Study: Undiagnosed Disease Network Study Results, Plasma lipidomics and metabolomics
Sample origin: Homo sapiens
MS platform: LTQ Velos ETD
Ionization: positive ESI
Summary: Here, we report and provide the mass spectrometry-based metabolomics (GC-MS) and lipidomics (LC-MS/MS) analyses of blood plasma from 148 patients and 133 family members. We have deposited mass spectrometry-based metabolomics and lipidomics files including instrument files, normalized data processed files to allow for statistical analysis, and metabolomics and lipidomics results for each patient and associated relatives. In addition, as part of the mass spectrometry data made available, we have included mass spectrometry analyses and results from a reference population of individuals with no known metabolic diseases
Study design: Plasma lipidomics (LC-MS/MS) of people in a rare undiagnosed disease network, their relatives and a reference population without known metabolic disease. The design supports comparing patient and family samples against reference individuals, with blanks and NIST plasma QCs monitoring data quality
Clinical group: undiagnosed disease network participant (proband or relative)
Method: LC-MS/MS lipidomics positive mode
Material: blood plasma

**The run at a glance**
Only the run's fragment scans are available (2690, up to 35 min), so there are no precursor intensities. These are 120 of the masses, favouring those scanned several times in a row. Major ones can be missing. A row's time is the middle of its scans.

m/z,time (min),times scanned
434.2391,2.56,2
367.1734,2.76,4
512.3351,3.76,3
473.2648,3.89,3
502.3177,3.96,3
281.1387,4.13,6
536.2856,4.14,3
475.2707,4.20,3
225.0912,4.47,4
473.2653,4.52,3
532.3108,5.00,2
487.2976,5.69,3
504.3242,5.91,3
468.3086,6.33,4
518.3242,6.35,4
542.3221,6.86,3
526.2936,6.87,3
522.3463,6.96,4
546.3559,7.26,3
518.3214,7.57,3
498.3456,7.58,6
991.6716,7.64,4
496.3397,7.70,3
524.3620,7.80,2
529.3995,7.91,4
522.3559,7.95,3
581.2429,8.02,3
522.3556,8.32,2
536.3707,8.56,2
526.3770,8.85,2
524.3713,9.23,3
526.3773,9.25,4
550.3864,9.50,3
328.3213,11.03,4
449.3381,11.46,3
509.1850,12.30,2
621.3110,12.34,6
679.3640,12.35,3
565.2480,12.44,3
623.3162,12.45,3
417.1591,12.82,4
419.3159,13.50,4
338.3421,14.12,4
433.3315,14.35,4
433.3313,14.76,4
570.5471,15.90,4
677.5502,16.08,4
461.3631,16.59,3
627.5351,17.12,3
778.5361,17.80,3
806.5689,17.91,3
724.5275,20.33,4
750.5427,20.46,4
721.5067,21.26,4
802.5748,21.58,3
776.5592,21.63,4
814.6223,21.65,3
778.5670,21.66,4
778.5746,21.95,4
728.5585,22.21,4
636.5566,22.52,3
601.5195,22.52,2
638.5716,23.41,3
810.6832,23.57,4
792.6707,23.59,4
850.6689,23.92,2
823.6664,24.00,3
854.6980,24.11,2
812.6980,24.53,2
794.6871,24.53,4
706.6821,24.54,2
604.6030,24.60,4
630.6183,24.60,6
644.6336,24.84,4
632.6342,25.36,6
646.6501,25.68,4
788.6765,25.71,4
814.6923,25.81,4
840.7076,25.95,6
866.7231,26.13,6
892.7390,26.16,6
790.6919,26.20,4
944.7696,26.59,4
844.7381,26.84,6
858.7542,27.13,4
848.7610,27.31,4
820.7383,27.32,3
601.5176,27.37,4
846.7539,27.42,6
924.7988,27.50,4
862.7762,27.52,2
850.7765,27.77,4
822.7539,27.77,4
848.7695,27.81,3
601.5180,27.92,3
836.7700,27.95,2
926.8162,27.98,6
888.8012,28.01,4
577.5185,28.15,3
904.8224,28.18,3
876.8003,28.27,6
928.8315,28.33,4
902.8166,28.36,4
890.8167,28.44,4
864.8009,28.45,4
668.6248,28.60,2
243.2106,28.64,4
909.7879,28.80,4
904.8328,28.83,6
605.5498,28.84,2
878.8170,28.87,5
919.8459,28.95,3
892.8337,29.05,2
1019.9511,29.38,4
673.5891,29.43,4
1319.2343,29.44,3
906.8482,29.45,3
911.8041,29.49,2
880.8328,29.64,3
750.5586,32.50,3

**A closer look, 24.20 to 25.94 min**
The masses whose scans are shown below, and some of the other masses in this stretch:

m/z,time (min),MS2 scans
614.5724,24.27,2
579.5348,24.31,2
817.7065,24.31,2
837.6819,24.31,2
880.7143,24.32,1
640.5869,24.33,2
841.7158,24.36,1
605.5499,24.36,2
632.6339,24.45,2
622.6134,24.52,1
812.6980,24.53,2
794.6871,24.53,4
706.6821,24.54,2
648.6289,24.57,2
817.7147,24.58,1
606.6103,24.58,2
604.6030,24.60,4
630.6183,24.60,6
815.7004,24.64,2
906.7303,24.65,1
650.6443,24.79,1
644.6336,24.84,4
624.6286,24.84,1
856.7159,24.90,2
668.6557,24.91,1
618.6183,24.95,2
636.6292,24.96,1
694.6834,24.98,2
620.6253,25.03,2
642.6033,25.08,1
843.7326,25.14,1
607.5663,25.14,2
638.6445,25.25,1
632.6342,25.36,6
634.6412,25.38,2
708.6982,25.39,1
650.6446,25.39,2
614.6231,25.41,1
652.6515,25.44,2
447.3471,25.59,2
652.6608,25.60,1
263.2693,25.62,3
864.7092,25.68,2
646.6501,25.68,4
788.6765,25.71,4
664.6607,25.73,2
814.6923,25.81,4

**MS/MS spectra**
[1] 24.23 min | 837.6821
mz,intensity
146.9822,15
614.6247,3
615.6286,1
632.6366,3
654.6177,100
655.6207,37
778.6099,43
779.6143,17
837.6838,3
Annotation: Ion C47H95N2NaO6P+, likely [M+Na]+ of C47H95N2O6P; structure open. Estimated probability 0.99. Likely class: Sphingolipids.
Annotated peaks:
- 146.9822 C2H5NaO4P+
- 778.6099 C44H86NNaO6P+
- 837.6838 C47H95N2NaO6P+ (precursor)

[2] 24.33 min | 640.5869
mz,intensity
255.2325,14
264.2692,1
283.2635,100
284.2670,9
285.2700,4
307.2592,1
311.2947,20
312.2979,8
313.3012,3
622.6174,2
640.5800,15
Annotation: Tentative composition C39H78NO5+.
Annotated peaks:
- 255.2325 C16H31O2+
- 283.2635 C18H35O2+
- 311.2947 C20H39O2+

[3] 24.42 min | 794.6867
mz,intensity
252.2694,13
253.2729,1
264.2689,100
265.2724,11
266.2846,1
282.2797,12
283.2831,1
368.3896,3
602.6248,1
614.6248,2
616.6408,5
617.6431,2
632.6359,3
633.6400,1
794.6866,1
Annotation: Ion C48H92NO7+, likely [M+H-H2O]+ of C48H93NO8; structure open. Estimated probability 0.99. Likely class: Sphingolipids.
Annotated peaks:
- 252.2694 C17H34N+
- 264.2689 C18H34N+
- 282.2797 C18H36NO+
- 616.6408 C42H82NO+
- 794.6866 C48H92NO7+ (precursor)

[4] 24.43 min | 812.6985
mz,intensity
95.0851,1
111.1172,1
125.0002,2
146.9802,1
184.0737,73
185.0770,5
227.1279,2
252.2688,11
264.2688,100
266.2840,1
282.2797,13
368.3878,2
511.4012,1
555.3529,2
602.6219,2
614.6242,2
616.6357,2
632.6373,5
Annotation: Level 3: HexCer 18:1;O2/24:0 | C48H93NO8 | [M+H]+. Double-bond positions are not determined.
Annotated peaks:
- 252.2688 C17H34N+
- 264.2688 C18H34N+
- 282.2797 C18H36NO+

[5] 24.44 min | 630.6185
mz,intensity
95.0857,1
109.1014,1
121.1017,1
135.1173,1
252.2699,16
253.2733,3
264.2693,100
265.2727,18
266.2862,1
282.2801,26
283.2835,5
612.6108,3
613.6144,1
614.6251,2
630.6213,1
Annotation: Cer 18:1;O2/24:1, C42H81NO3, [M+H-H2O]+; ceramide by its class-specific fragments.
Annotated peaks:
- 264.2693 C18H34N+
- 282.2801 C18H36NO+
- 630.6213 C42H80NO2+ (precursor)

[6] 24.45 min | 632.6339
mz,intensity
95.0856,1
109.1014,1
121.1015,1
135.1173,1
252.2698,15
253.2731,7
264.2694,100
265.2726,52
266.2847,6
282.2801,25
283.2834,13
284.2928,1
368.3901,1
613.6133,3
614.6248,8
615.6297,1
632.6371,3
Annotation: Fragments are those of a ceramide. Mass fits Cer 18:1;O2/24:0, C42H83NO3, as [M+H-H2O]+. Double-bond positions are not determined.
Annotated peaks:
- 264.2694 C18H34N+
- 266.2847 C18H36N+
- 282.2801 C18H36NO+
- 614.6248 C42H80NO+
- 632.6371 C42H82NO2+ (precursor)

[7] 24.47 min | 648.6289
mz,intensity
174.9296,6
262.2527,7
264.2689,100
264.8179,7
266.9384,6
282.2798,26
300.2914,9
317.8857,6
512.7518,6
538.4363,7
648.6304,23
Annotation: ceramide; Cer 18:1;O2/24:1; C42H81NO3; [M+H]+.
Annotated peaks:
- 262.2527 C18H32N+
- 264.2689 C18H34N+
- 282.2798 C18H36NO+
- 648.6304 C42H82NO3+ (precursor)

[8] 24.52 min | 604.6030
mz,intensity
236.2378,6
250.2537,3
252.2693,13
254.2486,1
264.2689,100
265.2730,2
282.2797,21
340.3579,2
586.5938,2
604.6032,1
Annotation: Cer 18:1;O2/22:0, C40H79NO3, [M+H-H2O]+; ceramide by its class-specific fragments.
Annotated peaks:
- 236.2378 C16H30N+
- 252.2693 C17H34N+
- 264.2689 C18H34N+
- 282.2797 C18H36NO+
- 604.6032 C40H78NO2+ (precursor)

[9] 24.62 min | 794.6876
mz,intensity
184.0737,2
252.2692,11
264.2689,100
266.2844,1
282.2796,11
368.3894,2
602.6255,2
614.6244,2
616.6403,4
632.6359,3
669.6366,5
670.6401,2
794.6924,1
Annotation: Ion C48H92NO7+, likely [M+H-H2O]+ of C48H93NO8; structure open. Estimated probability 0.98. Likely class: Sphingolipids.
Annotated peaks:
- 252.2692 C17H34N+
- 264.2689 C18H34N+
- 282.2796 C18H36NO+
- 616.6403 C42H82NO+
- 794.6924 C48H92NO7+ (precursor)

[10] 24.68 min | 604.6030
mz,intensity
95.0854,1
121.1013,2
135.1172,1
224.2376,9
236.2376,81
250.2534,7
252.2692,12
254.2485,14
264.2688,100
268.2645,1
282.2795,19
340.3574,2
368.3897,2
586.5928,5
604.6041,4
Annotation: Lipid: Cer 40:1;O2 (C40H79NO3, [M+H-H2O]+).
Annotated peaks:
- 224.2376 C15H30N+
- 236.2376 C16H30N+
- 250.2534 C17H32N+
- 252.2692 C17H34N+
- 254.2485 C16H32NO+
- 264.2688 C18H34N+
- 282.2795 C18H36NO+
- 586.5928 C40H76NO+
- 604.6041 C40H78NO2+ (precursor)

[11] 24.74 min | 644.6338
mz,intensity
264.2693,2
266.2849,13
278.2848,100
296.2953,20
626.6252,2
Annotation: Composition C43H82NO2+; not identified further. Estimated probability 1.00. Likely class: Sphingolipids.
Annotated peaks:
- 266.2849 C18H36N+
- 278.2848 C19H36N+
- 296.2953 C19H38NO+

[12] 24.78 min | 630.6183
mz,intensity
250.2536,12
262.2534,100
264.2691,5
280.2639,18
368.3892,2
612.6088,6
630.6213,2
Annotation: Composition C42H80NO2+; not identified further. Estimated probability 1.00. Likely class: Fatty Acyls.
Annotated peaks:
- 250.2536 C17H32N+
- 262.2534 C18H32N+
- 264.2691 C18H34N+
- 280.2639 C18H34NO+
- 612.6088 C42H78NO+
- 630.6213 C42H80NO2+ (precursor)

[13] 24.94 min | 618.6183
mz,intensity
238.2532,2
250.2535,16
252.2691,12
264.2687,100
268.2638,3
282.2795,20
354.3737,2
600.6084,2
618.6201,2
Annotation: Lipid: Cer 18:1;O2/23:0 (C41H81NO3, [M+H-H2O]+).
Annotated peaks:
- 250.2535 C17H32N+
- 252.2691 C17H34N+
- 264.2687 C18H34N+
- 282.2795 C18H36NO+
- 618.6201 C41H80NO2+ (precursor)

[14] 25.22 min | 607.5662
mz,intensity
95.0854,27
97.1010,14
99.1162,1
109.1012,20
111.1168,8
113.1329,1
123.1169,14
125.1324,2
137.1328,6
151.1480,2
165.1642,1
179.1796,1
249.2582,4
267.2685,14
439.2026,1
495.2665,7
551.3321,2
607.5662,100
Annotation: Composition C39H75O4+; not identified further. Estimated probability 1.00. Likely class: Glycerolipids.
Annotated peaks:
- 95.0854 C7H11+
- 97.1010 C7H13+
- 109.1012 C8H13+
- 111.1168 C8H15+
- 123.1169 C9H15+
- 125.1324 C9H17+
- 137.1328 C10H17+
- 151.1480 C11H19+
- 165.1642 C12H21+
- 179.1796 C13H23+
- 249.2582 C18H33+
- 267.2685 C18H35O+
- 607.5662 C39H75O4+ (precursor)

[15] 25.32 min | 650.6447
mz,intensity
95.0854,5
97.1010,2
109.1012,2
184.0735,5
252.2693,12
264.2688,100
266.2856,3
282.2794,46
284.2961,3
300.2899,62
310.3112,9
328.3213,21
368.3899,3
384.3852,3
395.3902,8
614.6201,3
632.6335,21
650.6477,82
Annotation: ceramide; Cer 18:1;O2/24:0; C42H83NO3; [M+H]+.
Annotated peaks:
- 95.0854 C7H11+
- 252.2693 C17H34N+
- 264.2688 C18H34N+
- 282.2794 C18H36NO+
- 300.2899 C18H38NO2+
- 310.3112 C20H40NO+
- 328.3213 C20H42NO2+
- 632.6335 C42H82NO2+
- 650.6477 C42H84NO3+ (precursor)

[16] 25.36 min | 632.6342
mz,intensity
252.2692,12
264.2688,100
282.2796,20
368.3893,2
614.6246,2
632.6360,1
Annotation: Comes out with scan 15, and together they fit one molecule, C42H83NO3, as [M+H]+ there and [M+H-H2O]+ here. The ion is then C42H82NO2+.
Annotated peaks:
- 252.2692 C17H34N+
- 264.2688 C18H34N+
- 282.2796 C18H36NO+
- 632.6360 C42H82NO2+ (precursor)

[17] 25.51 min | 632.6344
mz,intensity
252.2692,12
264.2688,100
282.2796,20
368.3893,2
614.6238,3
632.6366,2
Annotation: Comes out with scan 15, and the two masses fit one molecule, C42H83NO3, as [M+H]+ there and [M+H-H2O]+ here. ceramide; Cer 18:1;O2/24:0; C42H83NO3; [M+H-H2O]+.
Annotated peaks:
- 252.2692 C17H34N+
- 264.2688 C18H34N+
- 282.2796 C18H36NO+
- 632.6366 C42H82NO2+ (precursor)

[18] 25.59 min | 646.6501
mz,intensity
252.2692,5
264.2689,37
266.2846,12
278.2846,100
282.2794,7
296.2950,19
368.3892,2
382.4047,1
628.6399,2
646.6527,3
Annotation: ceramide; Cer 43:1;O2; C43H85NO3; [M+H-H2O]+.
Annotated peaks:
- 252.2692 C17H34N+
- 264.2689 C18H34N+
- 266.2846 C18H36N+
- 278.2846 C19H36N+
- 282.2794 C18H36NO+
- 296.2950 C19H38NO+
- 646.6527 C43H84NO2+ (precursor)

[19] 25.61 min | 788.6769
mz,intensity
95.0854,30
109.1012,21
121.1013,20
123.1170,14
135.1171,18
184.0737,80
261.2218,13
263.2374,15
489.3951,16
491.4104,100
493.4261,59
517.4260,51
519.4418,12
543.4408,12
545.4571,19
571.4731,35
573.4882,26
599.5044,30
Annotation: [M+NH4]+ of TG 46:4, C49H86O6 (rule-based lipid annotation). Only the total of carbons and double bonds is known.
Annotated peaks:
- 95.0854 C7H11+
- 109.1012 C8H13+
- 121.1013 C9H13+
- 123.1170 C9H15+
- 135.1171 C10H15+
- 261.2218 C18H29O+
- 263.2374 C18H31O+
- 489.3951 C31H53O4+
- 491.4104 C31H55O4+
- 493.4261 C31H57O4+
- 517.4260 C33H57O4+
- 519.4418 C33H59O4+
- 543.4408 C35H59O4+
- 545.4571 C35H61O4+
- 571.4731 C37H63O4+
- 573.4882 C37H65O4+
- 599.5044 C39H67O4+

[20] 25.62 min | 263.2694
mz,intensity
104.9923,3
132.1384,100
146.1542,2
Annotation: Tentative composition C14H35N2O2+. Estimated probability 0.74.
Annotated peaks:
- 132.1384 C7H18NO+

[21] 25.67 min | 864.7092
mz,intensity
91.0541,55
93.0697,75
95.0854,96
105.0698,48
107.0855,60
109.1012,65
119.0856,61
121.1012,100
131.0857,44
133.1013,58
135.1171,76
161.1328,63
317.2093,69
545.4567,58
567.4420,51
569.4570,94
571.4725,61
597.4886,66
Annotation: [M+NH4]+ of TG 52:8, C55H90O6 (rule-based lipid annotation).
Annotated peaks:
- 91.0541 C7H7+
- 93.0697 C7H9+
- 95.0854 C7H11+
- 105.0698 C8H9+
- 107.0855 C8H11+
- 109.1012 C8H13+
- 119.0856 C9H11+
- 121.1012 C9H13+
- 131.0857 C10H11+
- 133.1013 C10H13+
- 135.1171 C10H15+
- 161.1328 C12H17+
- 545.4567 C35H61O4+
- 567.4420 C37H59O4+
- 569.4570 C37H61O4+
- 571.4725 C37H63O4+
- 597.4886 C39H65O4+

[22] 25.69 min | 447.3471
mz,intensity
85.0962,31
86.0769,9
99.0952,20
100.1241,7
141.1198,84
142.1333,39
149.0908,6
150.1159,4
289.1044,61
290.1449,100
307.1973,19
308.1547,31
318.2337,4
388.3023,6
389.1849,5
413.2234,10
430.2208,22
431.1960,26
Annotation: Tentative composition C28H47O4+. A better scan would help confirm this. Some main peaks are unassigned, so the spectrum may be mixed.

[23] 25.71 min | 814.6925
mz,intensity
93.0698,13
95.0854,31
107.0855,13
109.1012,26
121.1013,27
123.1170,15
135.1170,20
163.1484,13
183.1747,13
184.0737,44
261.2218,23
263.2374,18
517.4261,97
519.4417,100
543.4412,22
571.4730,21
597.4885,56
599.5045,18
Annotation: triacylglycerol; TG 48:5; C51H88O6; [M+NH4]+.
Annotated peaks:
- 93.0698 C7H9+
- 95.0854 C7H11+
- 107.0855 C8H11+
- 109.1012 C8H13+
- 121.1013 C9H13+
- 123.1170 C9H15+
- 135.1170 C10H15+
- 163.1484 C12H19+
- 183.1747 C12H23O+
- 261.2218 C18H29O+
- 263.2374 C18H31O+
- 517.4261 C33H57O4+
- 519.4417 C33H59O4+
- 543.4412 C35H59O4+
- 571.4730 C37H63O4+
- 597.4885 C39H65O4+
- 599.5045 C39H67O4+

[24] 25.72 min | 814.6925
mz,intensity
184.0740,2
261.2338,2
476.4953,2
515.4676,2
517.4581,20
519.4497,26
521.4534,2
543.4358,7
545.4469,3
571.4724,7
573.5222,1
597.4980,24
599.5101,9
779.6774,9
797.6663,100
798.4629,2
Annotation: Composition C51H92NO6+; not identified further. Estimated probability 0.92.
Annotated peaks:
- 571.4724 C37H63O4+
- 797.6663 C51H89O6+

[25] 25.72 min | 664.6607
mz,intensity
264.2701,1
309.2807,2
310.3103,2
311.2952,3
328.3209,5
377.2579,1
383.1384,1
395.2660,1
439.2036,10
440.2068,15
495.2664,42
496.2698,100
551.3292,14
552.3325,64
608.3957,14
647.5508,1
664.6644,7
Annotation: Tentative composition C43H86NO3+. Some main peaks are unassigned, so the spectrum may be mixed.

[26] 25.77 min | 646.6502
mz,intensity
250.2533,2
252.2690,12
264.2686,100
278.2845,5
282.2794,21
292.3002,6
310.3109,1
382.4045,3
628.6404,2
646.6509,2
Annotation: Level 3: Cer 18:1;O2/25:0 | C43H85NO3 | [M+H-H2O]+.
Annotated peaks:
- 252.2690 C17H34N+
- 264.2686 C18H34N+
- 278.2845 C19H36N+
- 282.2794 C18H36NO+
- 292.3002 C20H38N+
- 646.6509 C43H84NO2+ (precursor)

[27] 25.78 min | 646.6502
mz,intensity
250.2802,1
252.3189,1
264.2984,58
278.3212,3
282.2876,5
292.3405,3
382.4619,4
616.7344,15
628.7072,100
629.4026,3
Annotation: Composition C43H84NO2+; not identified further. A better scan would help confirm this. Some main peaks are unassigned, so the spectrum may be mixed.

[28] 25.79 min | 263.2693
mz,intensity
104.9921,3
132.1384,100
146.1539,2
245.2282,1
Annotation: Tentative composition C14H35N2O2+. Estimated probability 0.74.
Annotated peaks:
- 132.1384 C7H18NO+

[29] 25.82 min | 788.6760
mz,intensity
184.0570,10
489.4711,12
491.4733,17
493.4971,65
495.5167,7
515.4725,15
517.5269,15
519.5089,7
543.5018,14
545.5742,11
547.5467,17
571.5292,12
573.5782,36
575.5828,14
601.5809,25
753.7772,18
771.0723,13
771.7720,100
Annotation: Tentative composition C49H90NO6+.

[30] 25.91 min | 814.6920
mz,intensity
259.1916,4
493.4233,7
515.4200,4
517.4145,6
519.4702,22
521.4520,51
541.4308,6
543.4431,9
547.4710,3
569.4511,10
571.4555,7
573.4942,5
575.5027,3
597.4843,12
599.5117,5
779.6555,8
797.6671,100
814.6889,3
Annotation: Ion C51H92NO6+, likely [M+NH4]+ of C51H88O6; structure open. Estimated probability 0.98. Likely class: Glycerolipids.
Annotated peaks:
- 779.6555 C51H87O5+
- 797.6671 C51H89O6+
- 814.6889 C51H92NO6+ (precursor)

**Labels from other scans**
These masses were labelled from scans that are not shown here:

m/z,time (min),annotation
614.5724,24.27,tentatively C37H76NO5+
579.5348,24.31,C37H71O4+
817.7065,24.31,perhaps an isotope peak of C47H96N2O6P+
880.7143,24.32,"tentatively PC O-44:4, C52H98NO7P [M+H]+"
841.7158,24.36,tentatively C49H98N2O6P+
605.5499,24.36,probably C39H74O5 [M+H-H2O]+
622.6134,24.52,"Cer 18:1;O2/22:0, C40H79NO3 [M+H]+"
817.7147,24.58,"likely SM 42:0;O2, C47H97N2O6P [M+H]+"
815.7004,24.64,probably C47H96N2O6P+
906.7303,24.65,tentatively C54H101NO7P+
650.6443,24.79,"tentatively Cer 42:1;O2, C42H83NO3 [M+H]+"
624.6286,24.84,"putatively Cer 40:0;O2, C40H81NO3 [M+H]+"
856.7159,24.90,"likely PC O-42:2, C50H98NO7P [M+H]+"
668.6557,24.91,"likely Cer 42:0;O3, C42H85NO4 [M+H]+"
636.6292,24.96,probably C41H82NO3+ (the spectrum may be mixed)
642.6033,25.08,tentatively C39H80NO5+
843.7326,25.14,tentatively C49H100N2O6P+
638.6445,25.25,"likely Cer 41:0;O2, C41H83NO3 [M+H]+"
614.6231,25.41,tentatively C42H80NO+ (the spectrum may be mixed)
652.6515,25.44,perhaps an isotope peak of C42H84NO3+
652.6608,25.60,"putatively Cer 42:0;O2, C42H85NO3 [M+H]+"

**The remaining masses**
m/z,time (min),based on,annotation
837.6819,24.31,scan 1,probably C47H95N2O6P [M+Na]+
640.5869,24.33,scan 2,tentatively C39H78NO5+
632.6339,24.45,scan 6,"Cer 18:1;O2/24:0, C42H83NO3 [M+H-H2O]+"
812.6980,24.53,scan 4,"HexCer 18:1;O2/24:0, C48H93NO8 [M+H]+"
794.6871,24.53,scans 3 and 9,probably C48H93NO8 [M+H-H2O]+
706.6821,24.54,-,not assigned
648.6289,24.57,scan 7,"Cer 18:1;O2/24:1, C42H81NO3 [M+H]+"
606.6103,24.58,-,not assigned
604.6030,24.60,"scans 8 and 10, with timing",probably [M+H-H2O]+ of the molecule that gives 622.6134 (Cer 18:1;O2/22:0)
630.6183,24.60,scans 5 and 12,"Cer 18:1;O2/24:1, C42H81NO3 [M+H-H2O]+"
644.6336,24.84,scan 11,C43H82NO2+
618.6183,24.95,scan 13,"Cer 18:1;O2/23:0, C41H81NO3 [M+H-H2O]+"
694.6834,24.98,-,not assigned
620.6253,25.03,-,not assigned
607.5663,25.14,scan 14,C39H75O4+
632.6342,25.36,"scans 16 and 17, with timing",probably [M+H-H2O]+ of the molecule that gives 650.6446 (Cer 18:1;O2/24:0)
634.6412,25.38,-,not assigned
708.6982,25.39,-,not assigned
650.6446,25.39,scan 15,"Cer 18:1;O2/24:0, C42H83NO3 [M+H]+"
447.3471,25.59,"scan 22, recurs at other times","tentatively C28H47O4+ (the spectrum may be mixed) (perhaps background, or a peak's tail)"
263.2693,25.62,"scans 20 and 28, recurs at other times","tentatively C14H35N2O2+ (perhaps background, or a peak's tail)"
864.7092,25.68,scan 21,"TG 52:8, C55H90O6 [M+NH4]+"
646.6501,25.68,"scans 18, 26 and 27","Cer 43:1;O2, C43H85NO3 [M+H-H2O]+"
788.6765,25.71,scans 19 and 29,"TG 46:4, C49H86O6 [M+NH4]+"
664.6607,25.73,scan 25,tentatively C43H86NO3+ (the spectrum may be mixed)
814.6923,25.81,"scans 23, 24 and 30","TG 48:5, C51H88O6 [M+NH4]+"

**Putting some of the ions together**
- At 24.52 min, 2 masses probably come from one molecule, Cer 18:1;O2/22:0 (C40H79NO3): 622.6134 [M+H]+ and 604.6030 [M+H-H2O]+.
- At 25.39 min, 2 masses probably come from one molecule, Cer 18:1;O2/24:0 (C42H83NO3): 650.6446 [M+H]+ and 632.6342 [M+H-H2O]+.